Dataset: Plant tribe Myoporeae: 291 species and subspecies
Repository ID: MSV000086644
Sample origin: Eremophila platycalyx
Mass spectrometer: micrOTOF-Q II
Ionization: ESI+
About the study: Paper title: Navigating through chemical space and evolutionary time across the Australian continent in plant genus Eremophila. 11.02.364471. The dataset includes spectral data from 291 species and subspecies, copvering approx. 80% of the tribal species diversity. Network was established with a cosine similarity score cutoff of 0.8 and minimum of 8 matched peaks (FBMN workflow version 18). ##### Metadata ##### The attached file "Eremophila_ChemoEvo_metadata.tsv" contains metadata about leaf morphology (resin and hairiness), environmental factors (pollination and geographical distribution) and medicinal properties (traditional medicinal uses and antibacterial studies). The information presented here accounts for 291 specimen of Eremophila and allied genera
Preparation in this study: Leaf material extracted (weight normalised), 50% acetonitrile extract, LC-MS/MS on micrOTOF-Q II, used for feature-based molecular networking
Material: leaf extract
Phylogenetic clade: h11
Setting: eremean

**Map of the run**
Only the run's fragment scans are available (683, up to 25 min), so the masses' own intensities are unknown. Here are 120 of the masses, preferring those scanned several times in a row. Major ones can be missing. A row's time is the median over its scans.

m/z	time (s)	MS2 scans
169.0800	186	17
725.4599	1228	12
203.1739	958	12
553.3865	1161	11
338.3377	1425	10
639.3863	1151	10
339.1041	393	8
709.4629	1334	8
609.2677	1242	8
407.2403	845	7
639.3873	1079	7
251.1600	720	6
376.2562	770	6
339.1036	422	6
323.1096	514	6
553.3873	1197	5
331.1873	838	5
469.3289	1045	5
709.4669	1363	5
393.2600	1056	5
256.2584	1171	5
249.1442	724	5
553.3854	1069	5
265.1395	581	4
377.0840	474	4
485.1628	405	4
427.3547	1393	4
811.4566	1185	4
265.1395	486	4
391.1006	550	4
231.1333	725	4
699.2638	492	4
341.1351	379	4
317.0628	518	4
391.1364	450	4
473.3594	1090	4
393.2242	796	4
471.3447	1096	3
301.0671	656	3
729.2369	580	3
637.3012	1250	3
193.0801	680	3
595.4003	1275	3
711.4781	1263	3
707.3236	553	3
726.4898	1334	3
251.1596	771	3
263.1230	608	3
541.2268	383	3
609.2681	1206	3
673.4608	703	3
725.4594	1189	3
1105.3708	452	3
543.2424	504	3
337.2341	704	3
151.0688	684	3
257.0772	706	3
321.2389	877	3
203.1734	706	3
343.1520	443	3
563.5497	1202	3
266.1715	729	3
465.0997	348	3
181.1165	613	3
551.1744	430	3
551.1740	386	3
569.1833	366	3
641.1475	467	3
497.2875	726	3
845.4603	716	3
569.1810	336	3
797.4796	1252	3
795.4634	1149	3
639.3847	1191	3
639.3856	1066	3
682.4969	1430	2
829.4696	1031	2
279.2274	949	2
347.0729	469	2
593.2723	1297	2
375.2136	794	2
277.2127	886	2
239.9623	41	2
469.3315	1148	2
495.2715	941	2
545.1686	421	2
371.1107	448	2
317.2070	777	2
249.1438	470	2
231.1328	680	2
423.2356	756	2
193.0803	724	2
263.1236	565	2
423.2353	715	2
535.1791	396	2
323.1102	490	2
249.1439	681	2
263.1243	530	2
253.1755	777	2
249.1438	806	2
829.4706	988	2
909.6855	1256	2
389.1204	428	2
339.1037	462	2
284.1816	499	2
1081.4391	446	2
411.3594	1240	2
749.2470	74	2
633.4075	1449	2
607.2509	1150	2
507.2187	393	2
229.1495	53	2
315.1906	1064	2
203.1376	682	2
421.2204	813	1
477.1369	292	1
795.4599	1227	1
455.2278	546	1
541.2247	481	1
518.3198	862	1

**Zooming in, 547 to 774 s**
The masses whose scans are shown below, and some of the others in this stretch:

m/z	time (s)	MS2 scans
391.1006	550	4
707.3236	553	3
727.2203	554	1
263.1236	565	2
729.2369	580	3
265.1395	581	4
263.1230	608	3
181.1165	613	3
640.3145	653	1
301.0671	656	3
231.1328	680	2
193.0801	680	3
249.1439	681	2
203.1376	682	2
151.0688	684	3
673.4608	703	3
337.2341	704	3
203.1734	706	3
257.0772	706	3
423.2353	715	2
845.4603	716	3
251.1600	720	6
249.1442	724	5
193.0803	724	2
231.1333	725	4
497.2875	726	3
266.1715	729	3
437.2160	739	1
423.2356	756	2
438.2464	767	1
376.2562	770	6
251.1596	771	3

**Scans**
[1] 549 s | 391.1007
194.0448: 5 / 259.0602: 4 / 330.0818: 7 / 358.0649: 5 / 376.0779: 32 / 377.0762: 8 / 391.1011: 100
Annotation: Ion formula probably C19H19O9+. A better scan would help confirm this.
Possible structures for C19H18O9 [M+H]+ (probability):
- 5,3',4'-Trihydroxy-3,6,7,8-tetramethoxyflavone, COc1c(OC)c(O)c2c(=O)c(OC)c(-c3ccc(O)c(O)c3)oc2c1OC, p=0.07
- COc1cc(-c2oc3c(OC)c(OC)c(O)c(OC)c3c(=O)c2O)ccc1O, p=0.06
- COc1cc(-c2oc3c(OC)c(O)c(OC)c(O)c3c(=O)c2OC)ccc1O, p=0.05
- not listed, p=0.82
Fragment ions:
- 259.0602 C14H11O5+
- 391.1011 precursor

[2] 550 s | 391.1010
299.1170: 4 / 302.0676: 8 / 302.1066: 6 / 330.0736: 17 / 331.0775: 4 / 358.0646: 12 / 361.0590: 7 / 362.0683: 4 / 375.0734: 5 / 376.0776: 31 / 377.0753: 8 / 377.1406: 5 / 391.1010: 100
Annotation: Likely formula C19H18O9 ([M+H]+, ion C19H19O9+).
Possible structures for C19H18O9 [M+H]+ (probability):
- 5,3',4'-Trihydroxy-3,6,7,8-tetramethoxyflavone, COc1c(OC)c(O)c2c(=O)c(OC)c(-c3ccc(O)c(O)c3)oc2c1OC, p=0.10
- COc1cc(-c2oc3c(OC)c(OC)c(O)c(OC)c3c(=O)c2O)ccc1O, p=0.09
- COc1cc(-c2oc3c(OC)c(O)c(OC)c(O)c3c(=O)c2OC)ccc1O, p=0.08
- not listed, p=0.73
Fragment ions:
- 361.0590 C17H13O9+
- 375.0734 C18H15O9+
- 391.1010 precursor

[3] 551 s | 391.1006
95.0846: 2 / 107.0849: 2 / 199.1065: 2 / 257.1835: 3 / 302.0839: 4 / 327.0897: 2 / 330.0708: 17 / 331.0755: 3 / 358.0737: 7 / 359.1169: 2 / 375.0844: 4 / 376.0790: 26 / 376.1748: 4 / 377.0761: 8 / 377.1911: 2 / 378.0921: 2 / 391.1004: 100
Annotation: Ion formula probably C19H19O9+. Likely class: Flavonoids. A better scan would help confirm this.
Possible structures for C19H18O9 [M+H]+ (probability):
- 5,3',4'-Trihydroxy-3,6,7,8-tetramethoxyflavone, COc1c(OC)c(O)c2c(=O)c(OC)c(-c3ccc(O)c(O)c3)oc2c1OC, p=0.07
- COc1cc(-c2oc3c(OC)c(OC)c(O)c(OC)c3c(=O)c2O)ccc1O, p=0.06
- COc1cc(-c2oc3c(OC)c(O)c(OC)c(O)c3c(=O)c2OC)ccc1O, p=0.05
- not listed, p=0.82
Fragment ions:
- 95.0846 C7H11+
- 107.0849 C8H11+
- 327.0897 C18H15O6+
- 391.1004 precursor

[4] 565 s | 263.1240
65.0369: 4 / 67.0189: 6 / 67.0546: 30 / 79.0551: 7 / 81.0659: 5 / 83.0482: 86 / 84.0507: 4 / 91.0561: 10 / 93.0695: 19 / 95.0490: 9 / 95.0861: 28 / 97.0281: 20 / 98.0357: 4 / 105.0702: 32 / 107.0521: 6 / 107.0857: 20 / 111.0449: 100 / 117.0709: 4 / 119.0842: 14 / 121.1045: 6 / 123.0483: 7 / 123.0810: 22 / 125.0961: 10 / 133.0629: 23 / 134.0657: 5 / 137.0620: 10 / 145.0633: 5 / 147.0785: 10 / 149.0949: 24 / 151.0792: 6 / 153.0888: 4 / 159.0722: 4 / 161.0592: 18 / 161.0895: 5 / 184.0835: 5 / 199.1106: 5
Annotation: Ion formula probably C15H19O4+. This spectrum alone may not be enough to confirm it.
Fragment ions:
- 65.0369 C5H5+
- 67.0189 C4H3O+
- 67.0546 C5H7+
- 79.0551 C6H7+
- 83.0482 C5H7O+
- 93.0695 C7H9+
- 95.0490 C6H7O+
- 95.0861 C7H11+
- 97.0281 C5H5O2+
- 105.0702 C8H9+
- 107.0857 C8H11+
- 111.0449 C6H7O2+
- 117.0709 C9H9+
- 119.0842 C9H11+
- 123.0810 C8H11O+
- 125.0961 C8H13O+
- 133.0629 C9H9O+
- 145.0633 C10H9O+
- 147.0785 C10H11O+
- 149.0949 C10H13O+
- 161.0592 C10H9O2+
- 199.1106 C14H15O+

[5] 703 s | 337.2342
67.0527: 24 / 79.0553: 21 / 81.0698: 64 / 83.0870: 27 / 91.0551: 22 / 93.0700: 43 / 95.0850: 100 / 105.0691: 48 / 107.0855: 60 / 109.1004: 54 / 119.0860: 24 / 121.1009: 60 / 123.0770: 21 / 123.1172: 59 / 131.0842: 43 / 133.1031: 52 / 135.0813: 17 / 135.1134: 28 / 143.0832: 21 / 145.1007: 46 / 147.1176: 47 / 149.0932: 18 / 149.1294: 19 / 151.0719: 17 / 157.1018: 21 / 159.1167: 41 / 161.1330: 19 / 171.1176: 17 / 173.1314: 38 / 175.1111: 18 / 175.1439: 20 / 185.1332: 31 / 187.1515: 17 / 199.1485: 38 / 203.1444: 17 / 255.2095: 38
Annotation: Likely formula C20H32O4 ([M+H]+, ion C20H33O4+).
Fragment ions:
- 67.0527 C5H7+
- 79.0553 C6H7+
- 81.0698 C6H9+
- 83.0870 C6H11+
- 91.0551 C7H7+
- 93.0700 C7H9+
- 95.0850 C7H11+
- 105.0691 C8H9+
- 107.0855 C8H11+
- 109.1004 C8H13+
- 119.0860 C9H11+
- 121.1009 C9H13+
- 123.1172 C9H15+
- 131.0842 C10H11+
- 135.0813 C9H11O+
- 145.1007 C11H13+
- 147.1176 C11H15+
- 157.1018 C12H13+
- 159.1167 C12H15+
- 161.1330 C12H17+
- 171.1176 C13H15+
- 173.1314 C13H17+
- 175.1111 C12H15O+
- 185.1332 C14H17+
- 203.1444 C14H19O+
- 255.2095 C19H27+

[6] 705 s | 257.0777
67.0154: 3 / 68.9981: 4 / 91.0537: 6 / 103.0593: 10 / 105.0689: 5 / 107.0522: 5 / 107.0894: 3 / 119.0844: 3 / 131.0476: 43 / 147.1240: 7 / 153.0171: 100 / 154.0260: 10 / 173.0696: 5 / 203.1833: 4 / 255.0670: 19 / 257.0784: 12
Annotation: Tentatively Pinocembrin, O=C1CC(c2ccccc2)Oc2cc(O)cc(O)c21 (C15H12O4, [M+H]+).
Possible structures for C15H12O4 [M+H]+ (probability):
- Pinocembrin, O=C1CC(c2ccccc2)Oc2cc(O)cc(O)c21, p=0.55
- Pinocembrin chalcone, O=C(C=Cc1ccccc1)c1c(O)cc(O)cc1O, p=0.14
- not listed, p=0.31
Fragment ions:
- 68.9981 C3HO2+
- 91.0537 C7H7+
- 105.0689 C8H9+
- 131.0476 C9H7O+
- 153.0171 C7H5O4+
- 257.0784 precursor

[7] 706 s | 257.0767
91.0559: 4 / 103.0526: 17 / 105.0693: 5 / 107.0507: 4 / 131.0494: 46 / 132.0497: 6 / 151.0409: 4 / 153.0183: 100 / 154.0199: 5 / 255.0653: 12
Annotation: Likely formula C15H12O4 ([M+H]+, ion C15H13O4+).
Possible structures for C15H12O4 [M+H]+ (probability):
- O=C1CC(=C2C=CCC=C2)Oc2cc(O)cc(O)c21 (in silico), p=0.12
- O=C1C=C(O)CC(=O)C1=C(O)C=Cc1ccccc1 (in silico), p=0.08
- not listed, p=0.80
Fragment ions:
- 91.0559 C7H7+
- 103.0526 C8H7+
- 105.0693 C8H9+
- 131.0494 C9H7O+
- 153.0183 C7H5O4+

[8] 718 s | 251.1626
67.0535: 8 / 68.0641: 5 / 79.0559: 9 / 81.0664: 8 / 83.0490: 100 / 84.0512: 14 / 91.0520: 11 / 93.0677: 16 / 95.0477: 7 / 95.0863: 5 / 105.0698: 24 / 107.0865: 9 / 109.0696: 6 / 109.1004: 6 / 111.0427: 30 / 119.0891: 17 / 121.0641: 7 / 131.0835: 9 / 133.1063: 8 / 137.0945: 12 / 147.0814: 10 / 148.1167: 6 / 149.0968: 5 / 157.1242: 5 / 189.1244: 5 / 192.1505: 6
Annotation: Ion formula probably C15H23O3+.
Fragment ions:
- 67.0535 C5H7+
- 79.0559 C6H7+
- 83.0490 C5H7O+
- 95.0477 C6H7O+
- 95.0863 C7H11+
- 105.0698 C8H9+
- 107.0865 C8H11+
- 109.1004 C8H13+
- 111.0427 C6H7O2+
- 121.0641 C8H9O+
- 131.0835 C10H11+
- 137.0945 C9H13O+
- 147.0814 C10H11O+
- 149.0968 C10H13O+

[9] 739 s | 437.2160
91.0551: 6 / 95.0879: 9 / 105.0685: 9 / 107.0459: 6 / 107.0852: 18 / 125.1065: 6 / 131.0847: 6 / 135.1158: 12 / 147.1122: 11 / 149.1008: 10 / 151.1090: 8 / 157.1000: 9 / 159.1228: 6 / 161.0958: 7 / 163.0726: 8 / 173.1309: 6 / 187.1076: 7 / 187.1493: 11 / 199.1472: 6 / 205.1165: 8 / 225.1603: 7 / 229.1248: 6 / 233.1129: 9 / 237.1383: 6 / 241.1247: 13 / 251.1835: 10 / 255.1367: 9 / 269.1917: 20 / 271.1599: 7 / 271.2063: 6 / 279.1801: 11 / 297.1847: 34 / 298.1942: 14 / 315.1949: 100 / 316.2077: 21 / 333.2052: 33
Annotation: Ion formula probably C23H33O8+.
Fragment ions:
- 91.0551 C7H7+
- 105.0685 C8H9+
- 107.0852 C8H11+
- 131.0847 C10H11+
- 135.1158 C10H15+
- 157.1000 C12H13+
- 161.0958 C11H13O+
- 173.1309 C13H17+
- 187.1493 C14H19+
- 199.1472 C15H19+
- 241.1247 C16H17O2+
- 251.1835 C12H27O5+
- 255.1367 C17H19O2+
- 269.1917 C19H25O+
- 271.2063 C19H27O+
- 279.1801 C13H27O6+
- 297.1847 C20H25O2+
- 315.1949 C20H27O3+
- 333.2052 C20H29O4+

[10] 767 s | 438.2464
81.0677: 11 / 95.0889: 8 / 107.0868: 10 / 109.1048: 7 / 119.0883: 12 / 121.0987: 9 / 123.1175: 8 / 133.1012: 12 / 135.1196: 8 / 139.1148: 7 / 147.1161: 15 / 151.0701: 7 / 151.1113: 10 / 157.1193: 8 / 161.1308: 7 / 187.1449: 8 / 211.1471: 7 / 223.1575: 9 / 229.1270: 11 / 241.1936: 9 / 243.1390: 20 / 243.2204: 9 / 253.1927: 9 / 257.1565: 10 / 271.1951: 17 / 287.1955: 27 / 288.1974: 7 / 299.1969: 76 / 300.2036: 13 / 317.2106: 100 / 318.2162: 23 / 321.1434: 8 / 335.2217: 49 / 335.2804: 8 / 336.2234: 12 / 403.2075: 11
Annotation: Ion formula probably C23H36NO7+.
Fragment ions:
- 107.0868 C8H11+
- 123.1175 C9H15+
- 133.1012 C10H13+
- 147.1161 C11H15+
- 151.1113 C10H15O+
- 161.1308 C12H17+
- 211.1471 C16H19+
- 241.1936 C18H25+
- 243.1390 C16H19O2+
- 253.1927 C19H25+
- 299.1969 C20H27O2+
- 317.2106 C20H29O3+
- 335.2217 C20H31O4+
- 403.2075 C23H31O6+

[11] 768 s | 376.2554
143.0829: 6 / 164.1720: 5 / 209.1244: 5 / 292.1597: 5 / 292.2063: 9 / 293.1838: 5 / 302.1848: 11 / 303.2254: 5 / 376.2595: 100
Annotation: The ion is C21H34N3O3+. A better scan would help confirm this.

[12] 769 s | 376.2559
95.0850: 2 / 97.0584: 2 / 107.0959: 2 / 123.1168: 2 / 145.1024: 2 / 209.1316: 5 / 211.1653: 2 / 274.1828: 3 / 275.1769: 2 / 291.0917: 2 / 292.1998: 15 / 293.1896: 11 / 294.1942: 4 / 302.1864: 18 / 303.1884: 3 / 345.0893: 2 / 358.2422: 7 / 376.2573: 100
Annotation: Likely CC(C)(C)C(=O)Nc1cc(NC(=O)C(C)(C)C)cc(NC(=O)C(C)(C)C)c1 (C21H33N3O3, [M+H]+).
Possible structures for C21H33N3O3 [M+H]+ (probability):
- CC(C)(C)C(=O)Nc1cc(NC(=O)C(C)(C)C)cc(NC(=O)C(C)(C)C)c1, p=0.74
- not listed, p=0.26
Fragment ions:
- 95.0850 C7H11+
- 123.1168 C9H15+
- 145.1024 C11H13+
- 274.1828 C17H24NO2+
- 275.1769 C16H23N2O2+ (*c1cc(NC(=O)C(C)(C)C)cc(NC(=O)C(C)(C)C)c1)
- 292.1998 C16H26N3O2+ (*Nc1cc(NC(=O)C(C)(C)C)cc(NC(=O)C(C)(C)C)c1)
- 302.1864 C17H24N3O2+
- 376.2573 precursor

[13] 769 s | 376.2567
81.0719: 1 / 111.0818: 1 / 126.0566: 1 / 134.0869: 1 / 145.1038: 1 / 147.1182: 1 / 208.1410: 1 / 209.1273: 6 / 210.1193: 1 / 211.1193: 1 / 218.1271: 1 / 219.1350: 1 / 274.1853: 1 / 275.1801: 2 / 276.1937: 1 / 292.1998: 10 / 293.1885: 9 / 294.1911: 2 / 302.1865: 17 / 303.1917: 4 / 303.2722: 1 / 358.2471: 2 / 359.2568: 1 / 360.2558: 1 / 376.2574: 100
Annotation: Likely CC(C)(C)C(=O)Nc1cc(NC(=O)C(C)(C)C)cc(NC(=O)C(C)(C)C)c1 (C21H33N3O3, [M+H]+).
Possible structures for C21H33N3O3 [M+H]+ (probability):
- CC(C)(C)C(=O)Nc1cc(NC(=O)C(C)(C)C)cc(NC(=O)C(C)(C)C)c1, p=0.74
- not listed, p=0.26
Fragment ions:
- 126.0566 C6H8NO2+
- 209.1273 C11H17N2O2+
- 218.1271 C12H16N3O+
- 276.1937 C17H26NO2+
- 292.1998 C16H26N3O2+ (*Nc1cc(NC(=O)C(C)(C)C)cc(NC(=O)C(C)(C)C)c1)
- 302.1865 C17H24N3O2+
- 358.2471 C21H32N3O2+
- 376.2574 precursor

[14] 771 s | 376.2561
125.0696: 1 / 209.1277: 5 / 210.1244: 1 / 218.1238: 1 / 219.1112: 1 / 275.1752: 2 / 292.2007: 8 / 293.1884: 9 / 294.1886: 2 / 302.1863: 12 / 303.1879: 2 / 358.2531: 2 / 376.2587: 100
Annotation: Likely CC(C)(C)C(=O)Nc1cc(NC(=O)C(C)(C)C)cc(NC(=O)C(C)(C)C)c1 (C21H33N3O3, [M+H]+). Likely class: Benzene and substituted derivatives.
Possible structures for C21H33N3O3 [M+H]+ (probability):
- CC(C)(C)C(=O)Nc1cc(NC(=O)C(C)(C)C)cc(NC(=O)C(C)(C)C)c1, p=0.76
- not listed, p=0.24
Fragment ions:
- 125.0696 C6H9N2O+
- 209.1277 C11H17N2O2+
- 210.1244 C10H16N3O2+
- 219.1112 C12H15N2O2+
- 275.1752 C16H23N2O2+ (*c1cc(NC(=O)C(C)(C)C)cc(NC(=O)C(C)(C)C)c1)
- 292.2007 C16H26N3O2+ (*Nc1cc(NC(=O)C(C)(C)C)cc(NC(=O)C(C)(C)C)c1)
- 302.1863 C17H24N3O2+
- 376.2587 precursor

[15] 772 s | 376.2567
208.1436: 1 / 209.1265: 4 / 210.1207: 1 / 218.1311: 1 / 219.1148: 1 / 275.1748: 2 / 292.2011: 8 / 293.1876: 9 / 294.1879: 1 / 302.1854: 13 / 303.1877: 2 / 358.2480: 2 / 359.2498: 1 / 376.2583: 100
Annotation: Ion formula probably C21H34N3O3+.
Possible structures for C21H33N3O3 [M+H]+ (probability):
- CC(C)(C)C(=O)Nc1cc(NC(=O)C(C)(C)C)cc(NC(=O)C(C)(C)C)c1, p=0.43
- CC(C)CC(=O)Nc1cc(NC(=O)C(C)(C)C)cc(NC(=O)C(C)(C)C)c1, p=0.04
- not listed, p=0.53
Fragment ions:
- 208.1436 C11H18N3O+
- 209.1265 C11H17N2O2+
- 275.1748 C16H23N2O2+
- 292.2011 C16H26N3O2+
- 294.1879 C20H24NO+
- 302.1854 C17H24N3O2+
- 358.2480 C21H32N3O2+
- 376.2583 precursor

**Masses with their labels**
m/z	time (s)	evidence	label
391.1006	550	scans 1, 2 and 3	probably C19H18O9 [M+H]+
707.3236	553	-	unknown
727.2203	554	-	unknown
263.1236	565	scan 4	tentatively C15H19O4+
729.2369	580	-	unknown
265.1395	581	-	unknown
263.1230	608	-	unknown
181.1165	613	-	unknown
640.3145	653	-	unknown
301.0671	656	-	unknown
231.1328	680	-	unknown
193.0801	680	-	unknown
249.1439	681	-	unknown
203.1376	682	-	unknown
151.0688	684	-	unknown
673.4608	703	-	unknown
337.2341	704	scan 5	probably C20H32O4 [M+H]+
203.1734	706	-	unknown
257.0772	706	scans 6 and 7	tentatively Pinocembrin, C15H12O4 [M+H]+
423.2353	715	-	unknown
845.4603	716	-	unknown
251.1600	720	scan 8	tentatively C15H23O3+
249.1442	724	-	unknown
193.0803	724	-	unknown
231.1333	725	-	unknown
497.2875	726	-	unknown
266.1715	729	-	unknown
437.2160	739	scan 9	tentatively C23H33O8+
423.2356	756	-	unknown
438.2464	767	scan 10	tentatively C23H36NO7+
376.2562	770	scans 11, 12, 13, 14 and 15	likely CC(C)(C)C(=O)Nc1cc(NC(=O)C(C)(C)C)cc(NC(=O)C(C)(C)C)c1, C21H33N3O3 [M+H]+, usually a lab contaminant
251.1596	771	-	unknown